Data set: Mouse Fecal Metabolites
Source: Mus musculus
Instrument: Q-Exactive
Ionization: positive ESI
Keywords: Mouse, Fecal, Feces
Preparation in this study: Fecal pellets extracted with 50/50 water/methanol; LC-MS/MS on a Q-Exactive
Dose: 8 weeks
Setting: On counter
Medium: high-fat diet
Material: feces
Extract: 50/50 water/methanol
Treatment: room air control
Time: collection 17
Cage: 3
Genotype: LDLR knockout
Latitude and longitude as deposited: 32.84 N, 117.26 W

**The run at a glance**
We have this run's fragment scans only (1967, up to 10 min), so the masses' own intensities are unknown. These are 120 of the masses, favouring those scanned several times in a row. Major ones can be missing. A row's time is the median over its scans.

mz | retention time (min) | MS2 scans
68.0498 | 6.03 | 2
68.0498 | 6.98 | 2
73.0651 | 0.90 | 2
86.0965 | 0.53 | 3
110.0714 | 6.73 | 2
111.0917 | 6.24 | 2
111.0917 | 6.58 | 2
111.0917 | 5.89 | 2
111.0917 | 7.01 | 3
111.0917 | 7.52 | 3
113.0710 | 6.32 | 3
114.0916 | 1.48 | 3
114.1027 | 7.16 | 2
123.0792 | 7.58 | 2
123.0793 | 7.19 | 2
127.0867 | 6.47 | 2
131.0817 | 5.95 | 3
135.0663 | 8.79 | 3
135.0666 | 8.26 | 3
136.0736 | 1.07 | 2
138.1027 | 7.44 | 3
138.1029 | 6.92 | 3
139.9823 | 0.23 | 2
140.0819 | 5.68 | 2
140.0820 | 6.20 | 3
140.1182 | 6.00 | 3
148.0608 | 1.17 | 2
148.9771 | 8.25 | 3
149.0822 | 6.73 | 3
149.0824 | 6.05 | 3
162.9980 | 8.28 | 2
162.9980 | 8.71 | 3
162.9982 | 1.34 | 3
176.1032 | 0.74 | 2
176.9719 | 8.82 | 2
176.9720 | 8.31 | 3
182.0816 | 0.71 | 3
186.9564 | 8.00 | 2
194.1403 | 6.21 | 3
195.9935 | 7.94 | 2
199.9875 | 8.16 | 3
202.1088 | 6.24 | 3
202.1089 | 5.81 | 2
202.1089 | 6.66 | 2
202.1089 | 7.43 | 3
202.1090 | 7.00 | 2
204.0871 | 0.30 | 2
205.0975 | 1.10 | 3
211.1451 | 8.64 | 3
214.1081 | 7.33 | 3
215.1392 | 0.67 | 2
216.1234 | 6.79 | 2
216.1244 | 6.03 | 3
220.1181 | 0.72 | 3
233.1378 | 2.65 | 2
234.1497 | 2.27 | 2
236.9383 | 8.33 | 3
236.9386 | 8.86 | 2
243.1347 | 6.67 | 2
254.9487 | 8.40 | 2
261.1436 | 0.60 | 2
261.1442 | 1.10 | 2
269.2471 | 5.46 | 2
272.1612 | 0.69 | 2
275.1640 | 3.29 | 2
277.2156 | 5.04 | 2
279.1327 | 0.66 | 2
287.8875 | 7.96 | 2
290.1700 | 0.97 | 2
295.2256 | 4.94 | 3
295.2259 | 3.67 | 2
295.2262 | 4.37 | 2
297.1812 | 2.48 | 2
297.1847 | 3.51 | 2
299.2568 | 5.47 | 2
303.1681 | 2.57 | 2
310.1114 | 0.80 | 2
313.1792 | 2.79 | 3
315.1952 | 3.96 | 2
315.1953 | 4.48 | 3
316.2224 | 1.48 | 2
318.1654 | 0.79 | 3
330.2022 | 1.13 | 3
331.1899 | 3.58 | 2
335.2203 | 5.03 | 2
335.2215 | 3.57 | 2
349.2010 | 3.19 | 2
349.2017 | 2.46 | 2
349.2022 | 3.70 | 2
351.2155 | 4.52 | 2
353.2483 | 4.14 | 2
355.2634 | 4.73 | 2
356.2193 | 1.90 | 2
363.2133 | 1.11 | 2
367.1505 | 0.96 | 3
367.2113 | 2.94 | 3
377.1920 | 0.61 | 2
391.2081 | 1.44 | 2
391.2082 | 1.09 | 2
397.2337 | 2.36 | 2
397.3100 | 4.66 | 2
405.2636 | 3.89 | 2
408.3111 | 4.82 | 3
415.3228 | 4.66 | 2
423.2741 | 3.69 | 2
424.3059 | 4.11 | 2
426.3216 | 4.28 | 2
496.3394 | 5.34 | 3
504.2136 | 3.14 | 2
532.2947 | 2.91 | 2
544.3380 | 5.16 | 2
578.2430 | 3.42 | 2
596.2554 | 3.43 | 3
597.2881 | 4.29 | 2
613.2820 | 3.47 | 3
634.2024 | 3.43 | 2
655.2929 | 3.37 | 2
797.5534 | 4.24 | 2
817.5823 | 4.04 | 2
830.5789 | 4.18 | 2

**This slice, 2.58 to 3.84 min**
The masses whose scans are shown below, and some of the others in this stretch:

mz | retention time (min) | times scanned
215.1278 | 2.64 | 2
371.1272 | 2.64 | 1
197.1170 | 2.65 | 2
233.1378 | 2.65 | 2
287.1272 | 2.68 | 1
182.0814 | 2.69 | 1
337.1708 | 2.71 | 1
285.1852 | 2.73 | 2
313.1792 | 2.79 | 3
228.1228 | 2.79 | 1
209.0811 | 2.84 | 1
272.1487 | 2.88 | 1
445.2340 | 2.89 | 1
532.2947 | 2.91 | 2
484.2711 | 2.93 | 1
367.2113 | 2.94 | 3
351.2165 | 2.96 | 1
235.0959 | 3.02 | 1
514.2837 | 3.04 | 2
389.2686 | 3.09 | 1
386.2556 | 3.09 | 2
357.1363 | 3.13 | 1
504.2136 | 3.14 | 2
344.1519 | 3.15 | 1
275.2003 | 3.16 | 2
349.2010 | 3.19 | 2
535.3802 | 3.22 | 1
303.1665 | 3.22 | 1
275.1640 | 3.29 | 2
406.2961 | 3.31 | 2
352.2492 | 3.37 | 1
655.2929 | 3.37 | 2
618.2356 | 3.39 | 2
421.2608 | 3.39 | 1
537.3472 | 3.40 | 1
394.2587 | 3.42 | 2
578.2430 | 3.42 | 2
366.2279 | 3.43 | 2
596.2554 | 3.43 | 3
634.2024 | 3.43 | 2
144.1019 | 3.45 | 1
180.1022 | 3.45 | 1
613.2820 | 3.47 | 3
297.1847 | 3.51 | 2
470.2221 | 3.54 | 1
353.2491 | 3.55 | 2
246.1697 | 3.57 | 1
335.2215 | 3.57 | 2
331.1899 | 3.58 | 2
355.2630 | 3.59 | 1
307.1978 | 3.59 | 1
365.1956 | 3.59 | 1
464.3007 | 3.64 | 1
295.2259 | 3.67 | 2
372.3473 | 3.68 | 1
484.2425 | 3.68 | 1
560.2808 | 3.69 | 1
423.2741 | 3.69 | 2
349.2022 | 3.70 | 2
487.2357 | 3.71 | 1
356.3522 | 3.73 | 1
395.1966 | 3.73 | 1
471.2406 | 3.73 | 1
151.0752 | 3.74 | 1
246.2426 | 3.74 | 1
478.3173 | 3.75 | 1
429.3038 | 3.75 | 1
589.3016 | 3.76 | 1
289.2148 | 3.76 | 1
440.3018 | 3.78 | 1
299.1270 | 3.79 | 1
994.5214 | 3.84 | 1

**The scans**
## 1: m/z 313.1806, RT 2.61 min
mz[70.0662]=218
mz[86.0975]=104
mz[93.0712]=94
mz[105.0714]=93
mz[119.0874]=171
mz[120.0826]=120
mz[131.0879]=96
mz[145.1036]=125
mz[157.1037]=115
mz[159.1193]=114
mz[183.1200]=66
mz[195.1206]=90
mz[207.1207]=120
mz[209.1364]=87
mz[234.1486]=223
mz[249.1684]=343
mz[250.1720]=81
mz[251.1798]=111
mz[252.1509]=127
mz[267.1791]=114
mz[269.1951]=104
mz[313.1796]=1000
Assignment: By mass alone: 86.0975 C5H12N+, 70.0662 C4H8N+.

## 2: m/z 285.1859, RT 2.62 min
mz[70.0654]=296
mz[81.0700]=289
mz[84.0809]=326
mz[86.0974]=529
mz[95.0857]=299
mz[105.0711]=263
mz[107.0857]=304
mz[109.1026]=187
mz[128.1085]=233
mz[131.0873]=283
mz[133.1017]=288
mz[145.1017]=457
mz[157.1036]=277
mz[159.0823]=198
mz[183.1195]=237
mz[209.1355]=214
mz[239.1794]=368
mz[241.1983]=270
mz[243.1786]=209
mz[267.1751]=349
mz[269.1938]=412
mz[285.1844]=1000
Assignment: Neutral losses: H2O to 267.1751, CH2O2 to 239.1794. By mass alone: 145.1017 C11H13+, 133.1017 C10H13+, 107.0857 C8H11+, 105.0711 C8H9+, 95.0857 C7H11+, 86.0974 C5H12N+, 84.0809 C5H10N+, 81.0700 C6H9+, 70.0654 C4H8N+.

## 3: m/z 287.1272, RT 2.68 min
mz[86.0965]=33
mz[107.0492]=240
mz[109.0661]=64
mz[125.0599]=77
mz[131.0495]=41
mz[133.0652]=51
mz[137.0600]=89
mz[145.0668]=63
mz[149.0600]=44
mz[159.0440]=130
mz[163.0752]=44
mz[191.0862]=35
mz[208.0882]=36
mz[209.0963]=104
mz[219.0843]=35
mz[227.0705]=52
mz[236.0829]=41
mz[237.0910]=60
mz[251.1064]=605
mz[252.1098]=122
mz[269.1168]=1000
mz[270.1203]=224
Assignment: Likely formula C17H18O4 ([M+H]+, ion C17H19O4+). Confidence 0.85.
Assigned peaks: 107.0492 C7H7O+ | 125.0599 C7H9O2+ | 131.0495 C9H7O+ | 133.0652 C9H9O+ | 137.0600 C8H9O2+ | 149.0600 C9H9O2+ | 159.0440 C10H7O2+ | 163.0752 C10H11O2+ | 209.0963 C15H13O+ | 227.0705 C14H11O3+ | 237.0910 C16H13O2+ | 251.1064 C17H15O2+ | 269.1168 C17H17O3+

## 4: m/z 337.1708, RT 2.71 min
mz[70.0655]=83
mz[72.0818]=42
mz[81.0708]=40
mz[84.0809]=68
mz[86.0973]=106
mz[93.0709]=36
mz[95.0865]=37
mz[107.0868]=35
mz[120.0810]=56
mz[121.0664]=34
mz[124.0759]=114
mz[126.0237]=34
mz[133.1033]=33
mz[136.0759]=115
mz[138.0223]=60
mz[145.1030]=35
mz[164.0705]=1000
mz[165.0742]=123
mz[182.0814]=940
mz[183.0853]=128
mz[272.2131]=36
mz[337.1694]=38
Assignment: By mass alone: 120.0810 C8H10N+, 86.0973 C5H12N+, 84.0809 C5H10N+, 70.0655 C4H8N+.

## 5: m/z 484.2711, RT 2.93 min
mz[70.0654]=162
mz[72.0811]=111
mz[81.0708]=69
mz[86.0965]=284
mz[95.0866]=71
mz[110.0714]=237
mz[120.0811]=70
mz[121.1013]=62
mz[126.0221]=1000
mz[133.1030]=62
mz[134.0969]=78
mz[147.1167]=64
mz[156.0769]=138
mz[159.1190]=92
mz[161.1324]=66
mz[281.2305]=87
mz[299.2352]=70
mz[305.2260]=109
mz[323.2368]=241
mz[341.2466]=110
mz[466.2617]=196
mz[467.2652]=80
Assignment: Likely formula C25H41NO6S ([M+H]+, ion C25H42NO6S+). Confidence 0.79.
Assigned peaks: 70.0654 C4H8N+ | 72.0811 C4H10N+ | 81.0708 C6H9+ | 86.0965 C5H12N+ | 95.0866 C7H11+ | 120.0811 C8H10N+ | 121.1013 C9H13+ | 126.0221 C2H8NO3S+ | 134.0969 C9H12N+ | 147.1167 C11H15+ | 161.1324 C12H17+ | 281.2305 C18H33S+ | 299.2352 C21H31O+ | 305.2260 C23H29+ | 323.2368 C23H31O+ | 341.2466 C23H33O2+ | 466.2617 C25H40NO5S+

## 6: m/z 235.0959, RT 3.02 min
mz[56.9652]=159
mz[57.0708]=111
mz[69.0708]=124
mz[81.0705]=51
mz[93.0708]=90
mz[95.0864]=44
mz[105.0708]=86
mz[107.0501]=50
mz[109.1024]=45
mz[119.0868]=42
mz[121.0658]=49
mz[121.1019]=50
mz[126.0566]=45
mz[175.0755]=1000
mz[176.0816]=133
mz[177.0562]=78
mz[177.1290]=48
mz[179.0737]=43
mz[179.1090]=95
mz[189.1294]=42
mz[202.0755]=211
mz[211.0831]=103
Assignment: Ion formula C13H15O4+; adduct and structure open. Confidence 0.98.
Assigned peaks: 57.0708 C4H9+ | 69.0708 C5H9+ | 81.0705 C6H9+ | 93.0708 C7H9+ | 95.0864 C7H11+ | 105.0708 C8H9+ | 107.0501 C7H7O+ | 119.0868 C9H11+ | 121.0658 C8H9O+ | 121.1019 C9H13+ | 175.0755 C11H11O2+

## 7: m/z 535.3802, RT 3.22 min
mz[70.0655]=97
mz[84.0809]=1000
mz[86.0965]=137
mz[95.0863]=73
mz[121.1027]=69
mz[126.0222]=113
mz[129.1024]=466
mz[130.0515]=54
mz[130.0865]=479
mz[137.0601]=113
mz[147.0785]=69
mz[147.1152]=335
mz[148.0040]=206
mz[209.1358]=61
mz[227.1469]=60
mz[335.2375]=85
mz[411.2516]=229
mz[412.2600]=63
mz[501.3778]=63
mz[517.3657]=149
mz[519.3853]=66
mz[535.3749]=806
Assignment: By mass alone: 95.0863 C7H11+, 86.0965 C5H12N+, 84.0809 C5H10N+, 70.0655 C4H8N+.

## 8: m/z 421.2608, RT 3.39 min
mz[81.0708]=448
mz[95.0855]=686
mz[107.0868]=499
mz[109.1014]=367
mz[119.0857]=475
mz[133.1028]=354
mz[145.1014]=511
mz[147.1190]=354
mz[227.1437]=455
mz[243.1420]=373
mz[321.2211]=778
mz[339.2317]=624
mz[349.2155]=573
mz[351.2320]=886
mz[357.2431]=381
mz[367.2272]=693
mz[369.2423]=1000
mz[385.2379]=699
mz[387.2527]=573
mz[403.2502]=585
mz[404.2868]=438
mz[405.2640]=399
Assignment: Ion formula C24H37O6+; adduct and structure open.

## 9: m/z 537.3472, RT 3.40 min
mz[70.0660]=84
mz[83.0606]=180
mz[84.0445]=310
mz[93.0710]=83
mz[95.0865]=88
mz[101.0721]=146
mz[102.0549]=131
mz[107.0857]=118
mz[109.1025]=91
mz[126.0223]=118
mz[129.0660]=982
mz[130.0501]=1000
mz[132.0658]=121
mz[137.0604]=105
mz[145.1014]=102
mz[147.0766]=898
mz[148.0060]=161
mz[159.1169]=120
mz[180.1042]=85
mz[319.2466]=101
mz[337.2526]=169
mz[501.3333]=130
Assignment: By mass alone: 159.1169 C12H15+, 145.1014 C11H13+, 132.0658 C5H10NO3+, 130.0501 C5H8NO3+, 107.0857 C8H11+, 102.0549 C4H8NO2+, 101.0721 C4H9N2O+, 95.0865 C7H11+, 93.0710 C7H9+, 84.0445 C4H6NO+, 83.0606 C4H7N2+, 70.0660 C4H8N+.

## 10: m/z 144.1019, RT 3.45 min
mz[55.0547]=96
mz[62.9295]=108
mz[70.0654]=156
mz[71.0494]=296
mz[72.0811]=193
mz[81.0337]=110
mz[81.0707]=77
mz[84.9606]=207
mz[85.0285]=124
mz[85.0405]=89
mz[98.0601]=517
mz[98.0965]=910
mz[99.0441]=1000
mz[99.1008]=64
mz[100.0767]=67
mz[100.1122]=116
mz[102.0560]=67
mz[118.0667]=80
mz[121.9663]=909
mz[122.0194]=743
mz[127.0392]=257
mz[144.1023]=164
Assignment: Ion formula C7H14NO2+; adduct and structure open. Confidence 0.94. Class: Carboxylic acids and derivatives.
Assigned peaks: 55.0547 C4H7+ | 70.0654 C4H8N+ | 71.0494 C4H7O+ | 72.0811 C4H10N+ | 81.0337 C5H5O+ | 81.0707 C6H9+ | 85.0285 C4H5O2+ | 98.0601 C5H8NO+ | 98.0965 C6H12N+ | 99.0441 C5H7O2+ | 100.0767 C5H10NO+ | 100.1122 C6H14N+ | 102.0560 C4H8NO2+ | 144.1023 C7H14NO2+ (precursor)

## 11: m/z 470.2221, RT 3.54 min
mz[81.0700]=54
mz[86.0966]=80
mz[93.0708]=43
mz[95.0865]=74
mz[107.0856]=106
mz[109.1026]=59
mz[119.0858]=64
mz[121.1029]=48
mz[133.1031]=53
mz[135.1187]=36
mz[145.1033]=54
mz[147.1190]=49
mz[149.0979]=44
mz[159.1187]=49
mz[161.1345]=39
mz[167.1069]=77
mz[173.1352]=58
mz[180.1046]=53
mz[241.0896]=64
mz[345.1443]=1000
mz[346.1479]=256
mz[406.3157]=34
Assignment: By mass alone: 119.0858 C9H11+, 107.0856 C8H11+, 95.0865 C7H11+, 86.0966 C5H12N+, 81.0700 C6H9+.

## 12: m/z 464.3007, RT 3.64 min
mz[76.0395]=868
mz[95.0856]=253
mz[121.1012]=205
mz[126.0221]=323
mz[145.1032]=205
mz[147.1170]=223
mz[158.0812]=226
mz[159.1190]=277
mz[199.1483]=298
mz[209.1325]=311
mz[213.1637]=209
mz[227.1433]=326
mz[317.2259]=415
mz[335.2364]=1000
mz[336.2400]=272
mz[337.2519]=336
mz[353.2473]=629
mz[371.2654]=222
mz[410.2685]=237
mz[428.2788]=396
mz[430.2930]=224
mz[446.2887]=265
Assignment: Level 3: related to the [M+H-H2O]+ ion of glycohyocholic acid, CC(CCC(=O)NCC(=O)O)C1CCC2C3C(O)C(O)C4CC(O)CCC4(C)C3CCC12C, with +O (+15.9949 Da). (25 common, 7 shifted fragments) That gives C26H42NO6+. The scaffold is a hypothesis.
Assigned peaks: 76.0395 C2H6NO2+ | 95.0856 C7H11+ | 121.1012 C9H13+ | 147.1170 C11H15+ | 158.0812 C7H12NO3+ | 199.1483 C15H19+ | 209.1325 C16H17+ | 213.1637 C16H21+ | 227.1433 C16H19O+ | 335.2364 C24H31O+ | 337.2519 C24H33O+ | 353.2473 C24H33O2+ | 428.2788 C26H38NO4+ | 446.2887 C26H40NO5+

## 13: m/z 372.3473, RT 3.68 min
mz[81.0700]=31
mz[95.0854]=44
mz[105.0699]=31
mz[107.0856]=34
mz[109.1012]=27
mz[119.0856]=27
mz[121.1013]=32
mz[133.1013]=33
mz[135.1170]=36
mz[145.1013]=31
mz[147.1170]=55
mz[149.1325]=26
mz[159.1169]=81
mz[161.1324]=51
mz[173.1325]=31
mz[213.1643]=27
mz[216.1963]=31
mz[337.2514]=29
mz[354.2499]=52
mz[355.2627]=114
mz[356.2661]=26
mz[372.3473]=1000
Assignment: Tentative composition C22H46NO3+. Confidence 0.52.
Assigned peaks: 81.0700 C6H9+ | 95.0854 C7H11+ | 105.0699 C8H9+ | 107.0856 C8H11+ | 109.1012 C8H13+ | 119.0856 C9H11+ | 121.1013 C9H13+ | 133.1013 C10H13+ | 135.1170 C10H15+ | 145.1013 C11H13+ | 147.1170 C11H15+ | 149.1325 C11H17+ | 159.1169 C12H15+ | 161.1324 C12H17+ | 173.1325 C13H17+ | 216.1963 C12H26NO2+ | 372.3473 C22H46NO3+ (precursor)

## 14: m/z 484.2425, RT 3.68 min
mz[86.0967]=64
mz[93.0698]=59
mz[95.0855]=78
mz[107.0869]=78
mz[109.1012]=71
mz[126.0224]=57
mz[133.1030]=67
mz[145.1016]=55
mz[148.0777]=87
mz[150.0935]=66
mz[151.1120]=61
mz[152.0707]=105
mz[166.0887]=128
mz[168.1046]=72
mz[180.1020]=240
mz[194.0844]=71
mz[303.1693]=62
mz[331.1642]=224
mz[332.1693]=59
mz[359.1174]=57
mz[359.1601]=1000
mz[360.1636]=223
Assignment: Likely formula C26H33N3O6 ([M+H]+, ion C26H34N3O6+). Confidence 0.87.
Assigned peaks: 86.0967 C5H12N+ | 93.0698 C7H9+ | 95.0855 C7H11+ | 109.1012 C8H13+ | 145.1016 C11H13+ | 151.1120 C10H15O+ | 152.0707 C8H10NO2+ | 180.1020 C10H14NO2+ | 303.1693 C17H23N2O3+ | 331.1642 C18H23N2O4+ | 359.1601 C19H23N2O5+

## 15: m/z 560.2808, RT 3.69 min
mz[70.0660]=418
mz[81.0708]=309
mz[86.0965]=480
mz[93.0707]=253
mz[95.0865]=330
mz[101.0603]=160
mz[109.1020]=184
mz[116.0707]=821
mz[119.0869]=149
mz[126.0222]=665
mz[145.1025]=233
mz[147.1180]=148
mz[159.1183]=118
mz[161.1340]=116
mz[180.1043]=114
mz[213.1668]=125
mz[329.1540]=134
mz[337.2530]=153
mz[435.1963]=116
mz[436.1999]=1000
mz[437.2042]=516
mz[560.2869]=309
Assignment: By mass alone: 147.1180 C11H15+, 116.0707 C5H10NO2+, 109.1020 C8H13+, 101.0603 C5H9O2+, 95.0865 C7H11+, 93.0707 C7H9+, 86.0965 C5H12N+, 81.0708 C6H9+, 70.0660 C4H8N+.

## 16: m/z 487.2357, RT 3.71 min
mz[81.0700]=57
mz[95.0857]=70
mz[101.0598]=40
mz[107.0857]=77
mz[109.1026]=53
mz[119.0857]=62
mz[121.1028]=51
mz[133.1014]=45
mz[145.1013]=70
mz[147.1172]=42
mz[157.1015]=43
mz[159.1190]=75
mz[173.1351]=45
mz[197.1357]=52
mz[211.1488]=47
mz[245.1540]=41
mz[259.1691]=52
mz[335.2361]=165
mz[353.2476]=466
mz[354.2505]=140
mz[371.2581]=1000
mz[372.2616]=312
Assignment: Ion formula C24H39O8S+; adduct and structure open. A better scan would help confirm this.

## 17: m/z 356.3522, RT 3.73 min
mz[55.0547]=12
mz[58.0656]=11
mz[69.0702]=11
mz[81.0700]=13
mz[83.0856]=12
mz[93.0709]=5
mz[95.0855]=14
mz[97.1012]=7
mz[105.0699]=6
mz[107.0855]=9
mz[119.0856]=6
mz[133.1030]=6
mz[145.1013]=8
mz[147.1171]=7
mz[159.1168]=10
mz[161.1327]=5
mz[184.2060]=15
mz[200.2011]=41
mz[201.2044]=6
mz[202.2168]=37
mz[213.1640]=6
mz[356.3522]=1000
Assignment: Tentative composition C22H46NO2+. Confidence 0.71.
Assigned peaks: 55.0547 C4H7+ | 58.0656 C3H8N+ | 69.0702 C5H9+ | 81.0700 C6H9+ | 83.0856 C6H11+ | 93.0709 C7H9+ | 95.0855 C7H11+ | 97.1012 C7H13+ | 105.0699 C8H9+ | 107.0855 C8H11+ | 119.0856 C9H11+ | 147.1171 C11H15+ | 161.1327 C12H17+ | 184.2060 C12H26N+ | 200.2011 C12H26NO+ | 202.2168 C12H28NO+ | 356.3522 C22H46NO2+ (precursor)

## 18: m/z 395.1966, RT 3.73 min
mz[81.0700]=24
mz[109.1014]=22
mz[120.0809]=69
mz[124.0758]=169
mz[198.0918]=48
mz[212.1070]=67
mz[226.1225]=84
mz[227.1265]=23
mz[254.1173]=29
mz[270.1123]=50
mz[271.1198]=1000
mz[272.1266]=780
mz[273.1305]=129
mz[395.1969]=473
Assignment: Tentative composition C23H27N2O4+. Confidence 0.81.
Assigned peaks: 120.0809 C8H10N+ | 124.0758 C7H10NO+ | 198.0918 C13H12NO+ | 212.1070 C14H14NO+ | 226.1225 C15H16NO+ | 270.1123 C16H16NO3+ | 271.1198 C16H17NO3+• | 272.1266 C16H18NO3+ | 395.1969 C23H27N2O4+ (precursor)

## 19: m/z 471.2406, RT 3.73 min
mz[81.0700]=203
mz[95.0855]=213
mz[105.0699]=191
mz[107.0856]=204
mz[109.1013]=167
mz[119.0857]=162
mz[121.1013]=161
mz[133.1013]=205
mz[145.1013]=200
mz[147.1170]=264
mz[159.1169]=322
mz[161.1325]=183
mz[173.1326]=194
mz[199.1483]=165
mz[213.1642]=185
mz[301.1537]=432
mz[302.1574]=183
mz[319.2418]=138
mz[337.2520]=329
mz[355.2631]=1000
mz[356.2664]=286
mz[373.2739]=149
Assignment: Tentative composition C24H39O7S+. Confidence 0.74.
Assigned peaks: 81.0700 C6H9+ | 95.0855 C7H11+ | 105.0699 C8H9+ | 107.0856 C8H11+ | 109.1013 C8H13+ | 119.0857 C9H11+ | 121.1013 C9H13+ | 133.1013 C10H13+ | 145.1013 C11H13+ | 147.1170 C11H15+ | 159.1169 C12H15+ | 161.1325 C12H17+ | 173.1326 C13H17+ | 199.1483 C15H19+ | 213.1642 C16H21+ | 373.2739 C24H37O3+

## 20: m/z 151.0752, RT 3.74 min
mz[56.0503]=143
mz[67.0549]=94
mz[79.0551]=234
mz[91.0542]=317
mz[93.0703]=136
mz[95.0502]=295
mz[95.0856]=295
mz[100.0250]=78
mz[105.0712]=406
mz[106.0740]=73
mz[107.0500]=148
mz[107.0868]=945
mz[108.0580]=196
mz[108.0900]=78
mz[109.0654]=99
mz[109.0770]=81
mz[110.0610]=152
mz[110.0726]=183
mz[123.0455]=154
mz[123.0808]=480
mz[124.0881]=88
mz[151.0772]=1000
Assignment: Neutral losses: CO to 123.0808, C2H2O to 109.0654, C2H4O2 to 91.0542. By mass alone: 110.0610 C6H8NO+, 109.0770 C6H9N2+, 109.0654 C7H9O+, 107.0500 C7H7O+, 95.0856 C7H11+, 95.0502 C6H7O+, 93.0703 C7H9+, 91.0542 C7H7+, 79.0551 C6H7+, 67.0549 C5H7+, 56.0503 C3H6N+.

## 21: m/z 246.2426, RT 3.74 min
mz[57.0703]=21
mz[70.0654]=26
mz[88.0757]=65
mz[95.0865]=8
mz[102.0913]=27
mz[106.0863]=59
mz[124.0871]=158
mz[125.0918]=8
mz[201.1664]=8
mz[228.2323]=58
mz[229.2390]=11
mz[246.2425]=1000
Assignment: Ion formula C14H32NO2+; adduct and structure open. Confidence 1.00.
Assigned peaks: 57.0703 C4H9+ | 95.0865 C7H11+ | 228.2323 C14H30NO+ | 246.2425 C14H32NO2+ (precursor)

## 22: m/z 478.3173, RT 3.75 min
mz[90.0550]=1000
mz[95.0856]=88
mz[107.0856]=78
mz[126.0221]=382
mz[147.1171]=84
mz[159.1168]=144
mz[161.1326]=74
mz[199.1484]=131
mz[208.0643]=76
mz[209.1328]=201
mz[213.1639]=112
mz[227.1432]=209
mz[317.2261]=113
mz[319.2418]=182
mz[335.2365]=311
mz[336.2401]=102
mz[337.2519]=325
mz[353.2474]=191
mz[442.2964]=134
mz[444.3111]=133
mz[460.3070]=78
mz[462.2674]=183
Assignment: Ion formula C27H44NO6+; adduct and structure open. Confidence 0.99. Class: Steroids and steroid derivatives.
Assigned peaks: 90.0550 C3H8NO2+ | 95.0856 C7H11+ | 107.0856 C8H11+ | 147.1171 C11H15+ | 159.1168 C12H15+ | 161.1326 C12H17+ | 199.1484 C15H19+ | 209.1328 C16H17+ | 213.1639 C16H21+ | 227.1432 C16H19O+ | 317.2261 C24H29+ | 319.2418 C24H31+ | 335.2365 C24H31O+ | 337.2519 C24H33O+ | 353.2474 C24H33O2+ | 442.2964 C27H40NO4+ | 460.3070 C27H42NO5+

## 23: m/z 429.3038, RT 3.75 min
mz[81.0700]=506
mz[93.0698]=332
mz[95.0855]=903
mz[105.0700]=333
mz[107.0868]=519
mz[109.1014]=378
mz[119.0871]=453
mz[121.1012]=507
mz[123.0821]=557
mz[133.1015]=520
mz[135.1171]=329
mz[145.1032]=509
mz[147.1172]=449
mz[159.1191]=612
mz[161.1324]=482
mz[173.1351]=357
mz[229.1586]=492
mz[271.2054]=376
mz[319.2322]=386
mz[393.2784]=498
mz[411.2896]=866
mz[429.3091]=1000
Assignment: By mass alone: 161.1324 C12H17+, 147.1172 C11H15+, 135.1171 C10H15+, 133.1015 C10H13+, 121.1012 C9H13+, 109.1014 C8H13+, 105.0700 C8H9+, 95.0855 C7H11+, 93.0698 C7H9+, 81.0700 C6H9+.

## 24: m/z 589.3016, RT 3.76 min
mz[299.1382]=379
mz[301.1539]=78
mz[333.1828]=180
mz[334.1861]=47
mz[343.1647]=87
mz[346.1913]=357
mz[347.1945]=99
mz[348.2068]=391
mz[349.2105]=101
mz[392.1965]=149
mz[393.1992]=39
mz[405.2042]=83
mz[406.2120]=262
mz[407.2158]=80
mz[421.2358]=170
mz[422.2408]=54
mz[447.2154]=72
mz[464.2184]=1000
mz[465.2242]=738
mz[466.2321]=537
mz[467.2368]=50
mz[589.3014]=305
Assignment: Likely formula C33H40N4O6 ([M+H]+, ion C33H41N4O6+). Confidence 0.86.
Assigned peaks: 299.1382 C17H19N2O3+ | 301.1539 C17H21N2O3+ | 343.1647 C19H23N2O4+ | 346.1913 C22H24N3O+ | 348.2068 C22H26N3O+ | 392.1965 C23H26N3O3+ | 406.2120 C24H28N3O3+ | 447.2154 C28H31O5+ | 464.2184 C26H30N3O5+ | 465.2242 C28H33O6+ | 466.2321 C26H32N3O5+ | 589.3014 C33H41N4O6+ (precursor)
Chance of each structure for C33H40N4O6 [M+H]+: 13% CC=C1C(=CC2=NC(=Cc3[nH]c(CC4NC(=O)C(CC)=C4C)c(C)c3CCC(=O)O)C(CCC(=O)O)=C2C)NC(=O)C1C (in silico) | 87% something else

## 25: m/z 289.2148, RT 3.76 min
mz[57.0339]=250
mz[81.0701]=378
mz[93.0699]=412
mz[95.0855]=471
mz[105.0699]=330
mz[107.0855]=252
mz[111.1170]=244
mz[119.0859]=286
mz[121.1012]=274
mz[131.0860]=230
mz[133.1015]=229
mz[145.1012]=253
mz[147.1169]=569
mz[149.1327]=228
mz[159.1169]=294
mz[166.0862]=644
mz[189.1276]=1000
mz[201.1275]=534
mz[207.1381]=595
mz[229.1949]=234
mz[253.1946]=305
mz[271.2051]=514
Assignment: Ion formula C19H29O2+; adduct and structure open. A better scan would help confirm this. Confidence 0.95.
Assigned peaks: 57.0339 C3H5O+ | 81.0701 C6H9+ | 93.0699 C7H9+ | 95.0855 C7H11+ | 105.0699 C8H9+ | 107.0855 C8H11+ | 111.1170 C8H15+ | 119.0859 C9H11+ | 121.1012 C9H13+ | 131.0860 C10H11+ | 133.1015 C10H13+ | 145.1012 C11H13+ | 147.1169 C11H15+ | 149.1327 C11H17+ | 159.1169 C12H15+ | 189.1276 C13H17O+ | 201.1275 C14H17O+ | 207.1381 C13H19O2+ | 229.1949 C17H25+ | 253.1946 C19H25+ | 271.2051 C19H27O+

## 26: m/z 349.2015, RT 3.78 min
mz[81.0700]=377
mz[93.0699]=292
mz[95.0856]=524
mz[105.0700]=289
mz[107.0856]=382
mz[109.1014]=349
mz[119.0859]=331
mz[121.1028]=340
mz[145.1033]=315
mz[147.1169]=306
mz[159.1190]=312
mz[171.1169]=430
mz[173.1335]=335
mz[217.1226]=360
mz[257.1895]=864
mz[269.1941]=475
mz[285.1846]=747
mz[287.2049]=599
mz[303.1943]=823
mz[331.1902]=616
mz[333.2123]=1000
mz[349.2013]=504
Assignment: Ion formula C20H29O5+; adduct and structure open. Confidence 1.00.
Assigned peaks: 81.0700 C6H9+ | 93.0699 C7H9+ | 95.0856 C7H11+ | 105.0700 C8H9+ | 107.0856 C8H11+ | 109.1014 C8H13+ | 119.0859 C9H11+ | 147.1169 C11H15+ | 171.1169 C13H15+ | 173.1335 C13H17+ | 217.1226 C14H17O2+ | 257.1895 C18H25O+ | 285.1846 C19H25O2+ | 303.1943 C19H27O3+ | 331.1902 C20H27O4+ | 349.2013 C20H29O5+ (precursor)

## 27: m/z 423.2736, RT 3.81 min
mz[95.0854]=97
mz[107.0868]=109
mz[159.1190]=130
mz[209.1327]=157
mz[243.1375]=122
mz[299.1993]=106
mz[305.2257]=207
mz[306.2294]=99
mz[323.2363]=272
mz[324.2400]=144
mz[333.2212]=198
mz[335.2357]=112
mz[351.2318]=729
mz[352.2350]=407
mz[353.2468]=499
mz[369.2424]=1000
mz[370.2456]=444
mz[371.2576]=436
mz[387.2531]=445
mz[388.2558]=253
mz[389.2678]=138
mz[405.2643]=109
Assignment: Likely formula C24H38O6 ([M+H]+, ion C24H39O6+). Confidence 0.90.
Assigned peaks: 95.0854 C7H11+ | 107.0868 C8H11+ | 209.1327 C16H17+ | 305.2257 C23H29+ | 323.2363 C23H31O+ | 333.2212 C24H29O+ | 351.2318 C24H31O2+ | 369.2424 C24H33O3+ | 387.2531 C24H35O4+ | 405.2643 C24H37O5+
Chance of each structure for C24H38O6 [M+H]+: 8% CC(CCC(=O)O)C1CCC2C3C(=O)C(O)C4CC(O)CCC4(C)C3CC(O)C12C | 4% CC(CCC(=O)O)C1CCC2C3C(O)CC4CC(O)CCC4(C)C3C(=O)C(O)C12C | 88% something else

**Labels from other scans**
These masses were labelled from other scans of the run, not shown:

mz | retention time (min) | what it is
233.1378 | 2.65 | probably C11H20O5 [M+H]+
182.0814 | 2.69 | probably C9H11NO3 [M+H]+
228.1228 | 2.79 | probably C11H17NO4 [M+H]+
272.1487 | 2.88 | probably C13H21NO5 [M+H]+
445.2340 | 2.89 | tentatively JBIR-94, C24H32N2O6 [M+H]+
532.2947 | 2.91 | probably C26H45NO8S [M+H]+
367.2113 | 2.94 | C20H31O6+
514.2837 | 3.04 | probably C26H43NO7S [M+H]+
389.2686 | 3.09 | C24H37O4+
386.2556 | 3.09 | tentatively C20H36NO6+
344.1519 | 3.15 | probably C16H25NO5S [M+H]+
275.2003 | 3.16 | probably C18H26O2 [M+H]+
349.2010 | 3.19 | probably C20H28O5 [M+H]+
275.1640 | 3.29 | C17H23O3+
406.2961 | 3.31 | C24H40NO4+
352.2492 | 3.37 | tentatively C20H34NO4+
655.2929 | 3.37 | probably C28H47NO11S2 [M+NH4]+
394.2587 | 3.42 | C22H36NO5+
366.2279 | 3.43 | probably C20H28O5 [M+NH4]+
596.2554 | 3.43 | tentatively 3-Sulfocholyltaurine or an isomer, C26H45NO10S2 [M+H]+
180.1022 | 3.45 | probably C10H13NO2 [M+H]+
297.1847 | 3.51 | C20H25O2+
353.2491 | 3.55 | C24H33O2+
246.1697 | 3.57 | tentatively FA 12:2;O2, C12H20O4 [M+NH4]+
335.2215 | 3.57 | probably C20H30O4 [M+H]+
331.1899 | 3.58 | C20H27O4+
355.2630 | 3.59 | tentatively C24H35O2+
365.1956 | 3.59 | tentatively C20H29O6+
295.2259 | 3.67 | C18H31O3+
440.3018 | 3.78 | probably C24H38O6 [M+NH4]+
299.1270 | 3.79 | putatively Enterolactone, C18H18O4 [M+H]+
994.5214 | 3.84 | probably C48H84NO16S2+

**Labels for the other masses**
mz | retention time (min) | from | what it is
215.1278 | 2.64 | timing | probably [M+H-H2O]+ of the molecule that gives 233.1378 (C11H20O5)
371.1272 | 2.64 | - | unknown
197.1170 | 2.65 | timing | probably [M+H-2H2O]+ of the molecule that gives 233.1378 (C11H20O5)
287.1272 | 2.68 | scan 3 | probably C17H18O4 [M+H]+
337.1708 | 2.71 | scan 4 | unknown
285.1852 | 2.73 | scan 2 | unknown
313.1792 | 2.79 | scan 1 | unknown
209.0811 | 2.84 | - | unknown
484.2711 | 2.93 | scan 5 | probably C25H41NO6S [M+H]+
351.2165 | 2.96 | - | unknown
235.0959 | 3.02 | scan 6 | C13H15O4+
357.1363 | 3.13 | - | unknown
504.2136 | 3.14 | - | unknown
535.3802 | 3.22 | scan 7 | unknown
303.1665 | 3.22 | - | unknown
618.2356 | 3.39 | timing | probably [M+Na]+ of the molecule that gives 596.2554 (tentatively 3-Sulfocholyltaurine or an isomer)
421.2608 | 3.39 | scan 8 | probably C24H37O6+
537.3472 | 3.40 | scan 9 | unknown
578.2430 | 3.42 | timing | probably [M+H-H2O]+ of the molecule that gives 596.2554 (tentatively 3-Sulfocholyltaurine or an isomer)
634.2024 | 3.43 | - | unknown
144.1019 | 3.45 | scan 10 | C7H14NO2+
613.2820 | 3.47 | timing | probably [M+NH4]+ of the molecule that gives 596.2554 (tentatively 3-Sulfocholyltaurine or an isomer)
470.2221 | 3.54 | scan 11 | unknown
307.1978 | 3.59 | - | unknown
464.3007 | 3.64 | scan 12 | C26H42NO6+
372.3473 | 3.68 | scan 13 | tentatively C22H46NO3+
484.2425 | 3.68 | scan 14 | probably C26H33N3O6 [M+H]+
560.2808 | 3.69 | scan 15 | unknown
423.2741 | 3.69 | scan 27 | probably C24H38O6 [M+H]+
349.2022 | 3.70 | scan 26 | C20H29O5+
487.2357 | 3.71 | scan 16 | probably C24H39O8S+
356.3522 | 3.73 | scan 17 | tentatively C22H46NO2+
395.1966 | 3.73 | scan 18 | tentatively C23H27N2O4+
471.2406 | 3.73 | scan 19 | tentatively C24H39O7S+
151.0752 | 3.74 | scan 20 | unknown
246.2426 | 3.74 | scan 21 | C14H32NO2+
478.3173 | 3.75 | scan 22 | C27H44NO6+
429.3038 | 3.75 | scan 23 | unknown
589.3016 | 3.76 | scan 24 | probably C33H40N4O6 [M+H]+
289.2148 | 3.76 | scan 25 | probably C19H29O2+

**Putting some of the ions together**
- At 2.65 min, 3 masses probably come from one molecule, C11H20O5: 233.1378 [M+H]+, 215.1278 [M+H-H2O]+ and 197.1170 [M+H-2H2O]+.
- At 3.43 min, 4 masses probably come from one molecule, tentatively 3-Sulfocholyltaurine or an isomer (C26H45NO10S2): 596.2554 [M+H]+, 618.2356 [M+Na]+, 613.2820 [M+NH4]+ and 578.2430 [M+H-H2O]+.